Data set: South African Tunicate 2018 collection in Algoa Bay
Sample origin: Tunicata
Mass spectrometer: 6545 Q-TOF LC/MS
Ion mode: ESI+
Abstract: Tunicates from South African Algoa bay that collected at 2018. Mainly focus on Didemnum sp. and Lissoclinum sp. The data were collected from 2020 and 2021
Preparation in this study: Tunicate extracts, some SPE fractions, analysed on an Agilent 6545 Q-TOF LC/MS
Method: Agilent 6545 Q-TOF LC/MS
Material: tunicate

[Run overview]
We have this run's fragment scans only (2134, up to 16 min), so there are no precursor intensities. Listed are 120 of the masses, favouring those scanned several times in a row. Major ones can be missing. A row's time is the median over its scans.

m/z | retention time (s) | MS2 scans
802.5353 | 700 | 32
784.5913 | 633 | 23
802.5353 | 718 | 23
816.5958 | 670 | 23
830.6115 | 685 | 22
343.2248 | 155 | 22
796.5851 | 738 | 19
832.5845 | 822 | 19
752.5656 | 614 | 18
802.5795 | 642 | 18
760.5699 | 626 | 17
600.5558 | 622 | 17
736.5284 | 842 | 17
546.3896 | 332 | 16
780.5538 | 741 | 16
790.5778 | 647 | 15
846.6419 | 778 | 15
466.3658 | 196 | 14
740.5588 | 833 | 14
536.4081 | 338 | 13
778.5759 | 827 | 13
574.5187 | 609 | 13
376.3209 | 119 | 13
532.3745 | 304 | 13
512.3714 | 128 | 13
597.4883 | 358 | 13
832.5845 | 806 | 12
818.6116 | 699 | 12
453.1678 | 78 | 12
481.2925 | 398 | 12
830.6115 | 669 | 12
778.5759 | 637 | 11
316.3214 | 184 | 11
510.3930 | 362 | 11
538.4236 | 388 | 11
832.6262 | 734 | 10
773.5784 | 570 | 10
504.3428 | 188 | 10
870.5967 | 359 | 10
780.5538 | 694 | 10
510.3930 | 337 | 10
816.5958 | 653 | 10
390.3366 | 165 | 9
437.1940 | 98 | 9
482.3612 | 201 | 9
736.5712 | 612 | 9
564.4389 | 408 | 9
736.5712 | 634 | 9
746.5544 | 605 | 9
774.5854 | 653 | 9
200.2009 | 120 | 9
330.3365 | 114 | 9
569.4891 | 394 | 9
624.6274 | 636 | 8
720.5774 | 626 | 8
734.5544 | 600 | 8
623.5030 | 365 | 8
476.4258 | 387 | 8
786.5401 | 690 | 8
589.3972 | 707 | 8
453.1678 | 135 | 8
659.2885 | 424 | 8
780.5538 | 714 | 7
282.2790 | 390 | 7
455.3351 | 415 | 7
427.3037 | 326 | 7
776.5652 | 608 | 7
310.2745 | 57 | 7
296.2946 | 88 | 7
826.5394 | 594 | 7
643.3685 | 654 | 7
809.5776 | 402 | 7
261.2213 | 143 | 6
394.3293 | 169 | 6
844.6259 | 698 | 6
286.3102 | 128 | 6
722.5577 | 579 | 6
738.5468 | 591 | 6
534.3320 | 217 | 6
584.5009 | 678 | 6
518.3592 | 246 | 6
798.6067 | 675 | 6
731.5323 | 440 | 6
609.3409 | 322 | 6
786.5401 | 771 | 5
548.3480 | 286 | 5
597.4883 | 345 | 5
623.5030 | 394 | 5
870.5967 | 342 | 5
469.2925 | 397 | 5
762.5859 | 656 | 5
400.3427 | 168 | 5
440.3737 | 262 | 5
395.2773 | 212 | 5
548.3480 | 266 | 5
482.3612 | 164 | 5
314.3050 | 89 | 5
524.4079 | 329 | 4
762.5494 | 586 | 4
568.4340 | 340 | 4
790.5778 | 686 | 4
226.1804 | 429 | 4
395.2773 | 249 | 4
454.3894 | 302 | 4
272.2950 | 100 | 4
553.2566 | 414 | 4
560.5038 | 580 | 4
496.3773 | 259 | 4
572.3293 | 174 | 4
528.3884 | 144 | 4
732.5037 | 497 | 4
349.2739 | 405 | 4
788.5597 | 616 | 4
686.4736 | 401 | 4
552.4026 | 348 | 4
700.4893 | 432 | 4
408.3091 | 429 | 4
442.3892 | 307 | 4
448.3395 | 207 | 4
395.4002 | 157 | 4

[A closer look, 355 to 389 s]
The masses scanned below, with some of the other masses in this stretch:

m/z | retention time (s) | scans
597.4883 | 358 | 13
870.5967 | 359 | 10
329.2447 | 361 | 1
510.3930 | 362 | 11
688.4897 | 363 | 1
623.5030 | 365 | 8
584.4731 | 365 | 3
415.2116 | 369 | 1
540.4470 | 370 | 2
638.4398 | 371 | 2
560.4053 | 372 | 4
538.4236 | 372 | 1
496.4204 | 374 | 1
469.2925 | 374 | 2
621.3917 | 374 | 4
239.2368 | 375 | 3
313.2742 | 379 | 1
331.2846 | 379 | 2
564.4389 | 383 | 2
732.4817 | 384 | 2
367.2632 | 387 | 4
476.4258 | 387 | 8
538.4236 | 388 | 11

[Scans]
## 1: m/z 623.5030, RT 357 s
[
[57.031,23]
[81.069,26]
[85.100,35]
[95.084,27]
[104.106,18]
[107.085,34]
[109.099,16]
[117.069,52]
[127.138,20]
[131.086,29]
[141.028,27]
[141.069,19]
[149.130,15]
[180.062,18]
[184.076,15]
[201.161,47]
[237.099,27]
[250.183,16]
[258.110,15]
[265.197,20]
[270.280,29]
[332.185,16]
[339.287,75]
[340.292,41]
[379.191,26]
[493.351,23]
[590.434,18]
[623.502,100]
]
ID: Tentative composition C41H67O4+.

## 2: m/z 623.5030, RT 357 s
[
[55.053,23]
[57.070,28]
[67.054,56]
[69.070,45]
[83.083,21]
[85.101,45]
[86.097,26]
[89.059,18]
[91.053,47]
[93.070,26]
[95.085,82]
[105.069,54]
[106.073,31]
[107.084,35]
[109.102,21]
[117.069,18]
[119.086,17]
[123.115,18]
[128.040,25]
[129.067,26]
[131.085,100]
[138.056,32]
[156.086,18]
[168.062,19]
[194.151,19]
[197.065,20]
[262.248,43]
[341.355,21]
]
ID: By mass alone: 138.056 C7H8NO2+, 131.085 C10H11+, 117.069 C9H9+, 109.102 C8H13+, 95.085 C7H11+, 93.070 C7H9+, 86.097 C5H12N+, 85.101 C6H13+, 69.070 C5H9+, 67.054 C5H7+, 57.070 C4H9+, 55.053 C4H7+. Often a marker: 86.097 (leucine or isoleucine immonium); isomers are possible. No confident formula. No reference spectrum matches.

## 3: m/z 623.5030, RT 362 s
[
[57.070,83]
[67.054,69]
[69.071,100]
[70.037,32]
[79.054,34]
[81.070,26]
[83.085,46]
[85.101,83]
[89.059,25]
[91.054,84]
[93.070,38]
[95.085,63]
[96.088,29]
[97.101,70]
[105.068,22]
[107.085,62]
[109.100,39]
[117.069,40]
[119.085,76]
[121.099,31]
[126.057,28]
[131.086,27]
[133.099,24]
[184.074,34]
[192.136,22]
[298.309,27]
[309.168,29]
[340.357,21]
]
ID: By mass alone: 131.086 C10H11+, 119.085 C9H11+, 117.069 C9H9+, 107.085 C8H11+, 97.101 C7H13+, 95.085 C7H11+, 93.070 C7H9+, 91.054 C7H7+, 89.059 C4H9O2+, 85.101 C6H13+, 83.085 C6H11+, 81.070 C6H9+, 79.054 C6H7+, 69.071 C5H9+, 67.054 C5H7+, 57.070 C4H9+. Often a marker: 91.054 (benzyl or tropylium), 89.059 (polyethylene glycol unit); isomers are possible. No confident formula. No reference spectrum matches.

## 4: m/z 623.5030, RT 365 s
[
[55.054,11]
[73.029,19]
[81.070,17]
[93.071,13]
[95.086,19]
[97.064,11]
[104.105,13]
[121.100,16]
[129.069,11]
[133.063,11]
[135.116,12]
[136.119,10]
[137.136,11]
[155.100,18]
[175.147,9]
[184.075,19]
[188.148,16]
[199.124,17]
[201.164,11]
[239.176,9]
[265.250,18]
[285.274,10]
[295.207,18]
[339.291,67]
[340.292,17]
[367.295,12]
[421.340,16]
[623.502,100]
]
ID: By mass alone: 135.116 C10H15+, 129.069 C10H9+, 121.100 C9H13+, 95.086 C7H11+, 81.070 C6H9+, 73.029 C3H5O2+, 55.054 C4H7+. No confident formula. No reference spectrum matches.

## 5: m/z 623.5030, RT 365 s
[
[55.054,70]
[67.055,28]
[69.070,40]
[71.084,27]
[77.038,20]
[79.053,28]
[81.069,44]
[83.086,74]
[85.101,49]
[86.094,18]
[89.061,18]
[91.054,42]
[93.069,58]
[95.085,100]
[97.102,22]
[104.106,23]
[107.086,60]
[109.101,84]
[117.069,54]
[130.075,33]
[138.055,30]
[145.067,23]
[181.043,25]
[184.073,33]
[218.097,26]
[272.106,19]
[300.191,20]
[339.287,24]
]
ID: By mass alone: 138.055 C7H8NO2+, 109.101 C8H13+, 107.086 C8H11+, 104.106 C5H14NO+, 97.102 C7H13+, 95.085 C7H11+, 91.054 C7H7+, 85.101 C6H13+, 83.086 C6H11+, 81.069 C6H9+, 79.053 C6H7+, 69.070 C5H9+, 67.055 C5H7+, 55.054 C4H7+. Often a marker: 104.106 (choline), 91.054 (benzyl or tropylium); isomers are possible. No confident formula. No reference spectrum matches.

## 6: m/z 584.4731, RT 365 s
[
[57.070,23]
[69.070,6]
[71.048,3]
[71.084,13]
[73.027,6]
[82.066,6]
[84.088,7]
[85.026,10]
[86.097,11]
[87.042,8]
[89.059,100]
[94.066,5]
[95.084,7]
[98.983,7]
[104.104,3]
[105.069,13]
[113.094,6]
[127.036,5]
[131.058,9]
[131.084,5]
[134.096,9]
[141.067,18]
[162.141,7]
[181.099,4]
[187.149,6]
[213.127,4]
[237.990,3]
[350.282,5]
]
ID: Ion C30H66NO9+, likely [M+NH4]+ of C30H62O9; structure open. (p = 0.75).
Peaks: 57.070 C4H9+ | 69.070 C5H9+ | 89.059 C4H9O2+ | 105.069 C8H9+ | 187.149 C14H19+
Possible structures for C30H62O9 [M+NH4]+ (probability): CCCCCCCCCCCCCCOCCOCCOCCOCCOCCOCCOCCOCCO, p=0.37 | CCCCCCCOCCOCCOCCOCCOCCOCCOCCOCCOCCCCCCC, p=0.03 | not listed, p=0.60

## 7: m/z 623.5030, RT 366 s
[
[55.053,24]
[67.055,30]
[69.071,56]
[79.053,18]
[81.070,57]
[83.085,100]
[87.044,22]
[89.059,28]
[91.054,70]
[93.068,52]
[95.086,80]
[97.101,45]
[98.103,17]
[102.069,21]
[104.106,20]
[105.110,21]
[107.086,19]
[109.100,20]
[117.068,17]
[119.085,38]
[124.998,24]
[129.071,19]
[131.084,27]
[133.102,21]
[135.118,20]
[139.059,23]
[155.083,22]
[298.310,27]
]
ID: Tentative composition C41H67O4+. (p = 0.60).
Peaks: 55.053 C4H7+ | 69.071 C5H9+ | 81.070 C6H9+ | 83.085 C6H11+ | 87.044 C4H7O2+ | 91.054 C7H7+ | 95.086 C7H11+ | 97.101 C7H13+ | 107.086 C8H11+ | 109.100 C8H13+ | 119.085 C9H11+ | 131.084 C10H11+ | 133.102 C10H13+

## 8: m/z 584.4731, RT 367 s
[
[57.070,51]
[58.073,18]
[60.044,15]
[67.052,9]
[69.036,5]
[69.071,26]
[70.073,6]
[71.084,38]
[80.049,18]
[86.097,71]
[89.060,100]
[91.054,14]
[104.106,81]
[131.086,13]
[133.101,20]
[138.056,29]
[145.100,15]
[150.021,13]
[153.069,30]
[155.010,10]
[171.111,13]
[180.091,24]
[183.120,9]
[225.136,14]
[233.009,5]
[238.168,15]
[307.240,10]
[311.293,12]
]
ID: Tentative composition C30H66NO9+. (p = 0.58).
Peaks: 57.070 C4H9+ | 69.071 C5H9+ | 89.060 C4H9O2+ | 91.054 C7H7+ | 131.086 C10H11+ | 133.101 C10H13+ | 145.100 C11H13+ | 153.069 C12H9+ | 225.136 C12H19NO3+• | 311.293 C20H39O2+

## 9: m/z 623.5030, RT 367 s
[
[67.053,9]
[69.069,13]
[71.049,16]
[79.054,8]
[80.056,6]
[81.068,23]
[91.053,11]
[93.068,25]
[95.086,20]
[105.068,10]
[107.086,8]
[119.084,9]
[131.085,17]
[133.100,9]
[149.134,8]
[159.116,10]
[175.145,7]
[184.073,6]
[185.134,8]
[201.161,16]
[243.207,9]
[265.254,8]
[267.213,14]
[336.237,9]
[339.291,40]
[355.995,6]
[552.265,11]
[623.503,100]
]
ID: By mass alone: 133.100 C10H13+, 131.085 C10H11+, 107.086 C8H11+, 95.086 C7H11+, 79.054 C6H7+, 69.069 C5H9+, 67.053 C5H7+. No confident formula. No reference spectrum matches.

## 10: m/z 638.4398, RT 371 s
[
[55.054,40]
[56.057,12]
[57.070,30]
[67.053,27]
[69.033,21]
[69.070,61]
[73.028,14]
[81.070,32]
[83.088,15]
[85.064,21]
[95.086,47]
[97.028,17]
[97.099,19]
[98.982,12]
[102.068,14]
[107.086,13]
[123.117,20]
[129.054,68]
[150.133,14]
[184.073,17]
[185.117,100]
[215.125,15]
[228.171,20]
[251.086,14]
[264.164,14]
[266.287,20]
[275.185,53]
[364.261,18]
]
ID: By mass alone: 123.117 C9H15+, 107.086 C8H11+, 95.086 C7H11+, 81.070 C6H9+, 73.028 C3H5O2+, 69.070 C5H9+, 57.070 C4H9+, 55.054 C4H7+. Formula candidates: C32H65NO9P+, score 0.42; C39H60NO6+, score 0.08. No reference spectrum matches.

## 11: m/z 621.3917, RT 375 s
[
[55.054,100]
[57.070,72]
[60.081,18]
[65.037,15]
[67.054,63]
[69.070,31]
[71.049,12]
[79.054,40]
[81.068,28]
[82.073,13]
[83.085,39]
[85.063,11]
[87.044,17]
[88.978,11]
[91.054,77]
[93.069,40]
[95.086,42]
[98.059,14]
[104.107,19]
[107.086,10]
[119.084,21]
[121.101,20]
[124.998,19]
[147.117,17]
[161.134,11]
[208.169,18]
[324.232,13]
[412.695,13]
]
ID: By mass alone: 147.117 C11H15+, 121.101 C9H13+, 107.086 C8H11+, 104.107 C5H14NO+, 95.086 C7H11+, 91.054 C7H7+, 87.044 C4H7O2+, 83.085 C6H11+, 79.054 C6H7+, 69.070 C5H9+, 67.054 C5H7+, 60.081 C3H10N+, 57.070 C4H9+, 55.054 C4H7+. Often a marker: 104.107 (choline), 91.054 (benzyl or tropylium); isomers are possible. No confident formula. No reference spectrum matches.

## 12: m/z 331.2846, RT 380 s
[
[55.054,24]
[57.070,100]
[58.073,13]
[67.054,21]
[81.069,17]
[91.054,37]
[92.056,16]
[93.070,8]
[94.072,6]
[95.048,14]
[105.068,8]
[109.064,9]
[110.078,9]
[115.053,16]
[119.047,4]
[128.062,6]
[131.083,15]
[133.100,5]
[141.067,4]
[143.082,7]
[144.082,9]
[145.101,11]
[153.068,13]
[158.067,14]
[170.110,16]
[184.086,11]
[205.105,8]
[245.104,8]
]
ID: Tentative composition C19H39O4+. (p = 0.82).
Peaks: 55.054 C4H7+ | 57.070 C4H9+ | 67.054 C5H7+ | 91.054 C7H7+ | 93.070 C7H9+ | 95.048 C6H7O+ | 109.064 C7H9O+ | 145.101 C11H13+

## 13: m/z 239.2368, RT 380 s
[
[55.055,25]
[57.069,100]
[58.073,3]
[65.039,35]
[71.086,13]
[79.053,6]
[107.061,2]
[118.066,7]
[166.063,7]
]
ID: Composition C16H31O+; not identified further. (p = 0.93).
Peaks: 55.055 C4H7+ | 57.069 C4H9+ | 65.039 C5H5+ | 71.086 C5H11+

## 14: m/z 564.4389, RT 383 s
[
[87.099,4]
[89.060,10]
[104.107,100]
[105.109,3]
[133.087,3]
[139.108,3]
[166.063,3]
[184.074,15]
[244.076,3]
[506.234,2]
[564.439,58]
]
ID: Ion C30H63NO6P+, likely [M+H]+ of C30H62NO6P; structure open. (p = 0.94). Class: Glycerophospholipids.
Peaks: 104.107 C5H14NO+ | 564.439 C30H63NO6P+ precursor

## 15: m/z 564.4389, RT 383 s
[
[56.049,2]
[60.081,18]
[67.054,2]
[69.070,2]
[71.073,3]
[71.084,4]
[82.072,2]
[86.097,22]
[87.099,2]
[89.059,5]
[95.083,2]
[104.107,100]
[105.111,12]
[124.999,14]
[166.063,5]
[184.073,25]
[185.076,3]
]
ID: Ion C30H63NO6P+, likely [M+H]+ of C30H62NO6P; structure open. (p = 0.91). Class: Glycerophospholipids.
Peaks: 60.081 C3H10N+ | 86.097 C5H12N+ | 104.107 C5H14NO+ | 124.999 C2H6O4P+ | 166.063 C5H13NO3P+

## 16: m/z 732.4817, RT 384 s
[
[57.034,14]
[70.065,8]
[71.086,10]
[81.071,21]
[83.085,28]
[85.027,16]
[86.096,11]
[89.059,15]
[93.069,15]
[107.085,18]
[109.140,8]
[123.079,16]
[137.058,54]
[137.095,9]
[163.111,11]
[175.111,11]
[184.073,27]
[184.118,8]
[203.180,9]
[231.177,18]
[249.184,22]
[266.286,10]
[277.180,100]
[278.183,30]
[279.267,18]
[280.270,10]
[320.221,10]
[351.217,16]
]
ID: A weak lead: PS 32:2, C38H70NO10P, [M+H]+. (p = 0.58).
Peaks: 57.034 C3H5O+ | 70.065 C4H8N+ | 71.086 C5H11+ | 81.071 C6H9+ | 83.085 C6H11+ | 85.027 C4H5O2+ | 86.096 C5H12N+ | 93.069 C7H9+ | 107.085 C8H11+ | 123.079 C8H11O+ | 137.095 C9H13O+ | 163.111 C11H15O+ | 175.111 C12H15O+ | 203.180 C15H23+ | 249.184 C16H25O2+ | 266.286 C18H36N+ | 277.180 C17H25O3+ | 279.267 C19H35O+ | 320.221 C19H30NO3+ | 351.217 C20H31O5+

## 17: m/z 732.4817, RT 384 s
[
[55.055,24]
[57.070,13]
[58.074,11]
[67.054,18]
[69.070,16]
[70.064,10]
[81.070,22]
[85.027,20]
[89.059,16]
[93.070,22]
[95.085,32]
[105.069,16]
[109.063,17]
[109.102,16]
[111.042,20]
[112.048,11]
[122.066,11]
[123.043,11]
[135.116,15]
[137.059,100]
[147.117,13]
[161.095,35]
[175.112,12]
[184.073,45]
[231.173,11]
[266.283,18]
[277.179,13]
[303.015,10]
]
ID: By mass alone: 147.117 C11H15+, 135.116 C10H15+, 105.069 C8H9+, 95.085 C7H11+, 93.070 C7H9+, 85.027 C4H5O2+, 81.070 C6H9+, 69.070 C5H9+, 67.054 C5H7+, 57.070 C4H9+, 55.055 C4H7+. No confident formula. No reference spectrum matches.

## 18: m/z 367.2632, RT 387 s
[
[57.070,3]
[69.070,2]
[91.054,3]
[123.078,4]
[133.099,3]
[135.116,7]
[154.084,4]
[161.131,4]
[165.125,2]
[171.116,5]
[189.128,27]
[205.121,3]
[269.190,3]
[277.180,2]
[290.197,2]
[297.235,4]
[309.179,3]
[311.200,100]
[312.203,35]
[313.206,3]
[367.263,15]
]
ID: Tentative composition C25H35O2+. (p = 0.79).
Peaks: 135.116 C10H15+ | 171.116 C13H15+ | 189.128 C13H17O+ | 311.200 C21H27O2+ loss of C4H8 | 367.263 C25H35O2+ precursor

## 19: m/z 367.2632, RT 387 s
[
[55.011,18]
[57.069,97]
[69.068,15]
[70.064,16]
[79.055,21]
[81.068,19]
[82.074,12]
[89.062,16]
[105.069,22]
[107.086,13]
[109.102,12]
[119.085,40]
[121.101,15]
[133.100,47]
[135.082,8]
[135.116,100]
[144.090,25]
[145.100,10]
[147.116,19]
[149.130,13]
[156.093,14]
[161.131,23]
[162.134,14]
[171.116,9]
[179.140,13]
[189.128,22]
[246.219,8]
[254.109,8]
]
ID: By mass alone: 147.116 C11H15+, 145.100 C11H13+, 135.116 C10H15+, 121.101 C9H13+, 119.085 C9H11+, 109.102 C8H13+, 79.055 C6H7+, 70.064 C4H8N+, 57.069 C4H9+. Often a marker: 70.064 (proline immonium); isomers are possible. No confident formula. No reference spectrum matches.

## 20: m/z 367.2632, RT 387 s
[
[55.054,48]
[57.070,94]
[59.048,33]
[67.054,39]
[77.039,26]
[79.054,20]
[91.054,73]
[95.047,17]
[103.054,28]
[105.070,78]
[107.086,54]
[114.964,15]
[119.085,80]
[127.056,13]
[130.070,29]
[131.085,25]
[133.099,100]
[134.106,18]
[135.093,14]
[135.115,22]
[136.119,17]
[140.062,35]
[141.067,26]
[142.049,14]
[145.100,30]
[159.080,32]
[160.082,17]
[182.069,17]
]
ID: Tentative composition C25H35O2+. (p = 0.87).
Peaks: 55.054 C4H7+ | 57.070 C4H9+ | 59.048 C3H7O+ | 67.054 C5H7+ | 77.039 C6H5+ | 79.054 C6H7+ | 91.054 C7H7+ | 103.054 C8H7+ | 105.070 C8H9+ | 107.086 C8H11+ | 119.085 C9H11+ | 131.085 C10H11+ | 140.062 C11H8+• | 159.080 C11H11O+

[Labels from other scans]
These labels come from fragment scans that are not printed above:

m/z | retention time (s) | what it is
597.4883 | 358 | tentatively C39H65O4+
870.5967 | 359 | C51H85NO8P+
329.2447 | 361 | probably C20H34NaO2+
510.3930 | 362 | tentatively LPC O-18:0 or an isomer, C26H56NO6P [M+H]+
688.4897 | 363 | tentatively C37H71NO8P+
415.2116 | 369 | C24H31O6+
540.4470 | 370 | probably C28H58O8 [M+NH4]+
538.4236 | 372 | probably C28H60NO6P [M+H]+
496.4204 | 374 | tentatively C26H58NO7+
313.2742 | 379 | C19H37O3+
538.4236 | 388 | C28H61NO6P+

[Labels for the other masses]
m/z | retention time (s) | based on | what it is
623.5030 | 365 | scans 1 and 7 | tentatively C41H67O4+
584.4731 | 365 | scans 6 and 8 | probably C30H62O9 [M+NH4]+
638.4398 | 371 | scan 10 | unlabelled
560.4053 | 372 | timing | probably [M+Na]+ of the molecule that gives 538.4236 (C28H60NO6P)
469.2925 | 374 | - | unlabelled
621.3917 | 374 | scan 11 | unlabelled
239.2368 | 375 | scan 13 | C16H31O+
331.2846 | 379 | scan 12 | tentatively C19H39O4+
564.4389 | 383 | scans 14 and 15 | probably C30H62NO6P [M+H]+
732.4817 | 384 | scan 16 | tentatively PS 32:2, C38H70NO10P [M+H]+
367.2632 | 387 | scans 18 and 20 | tentatively C25H35O2+
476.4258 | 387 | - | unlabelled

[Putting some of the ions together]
- At 372 s, 2 masses probably come from one molecule, C28H60NO6P: 538.4236 [M+H]+ and 560.4053 [M+Na]+.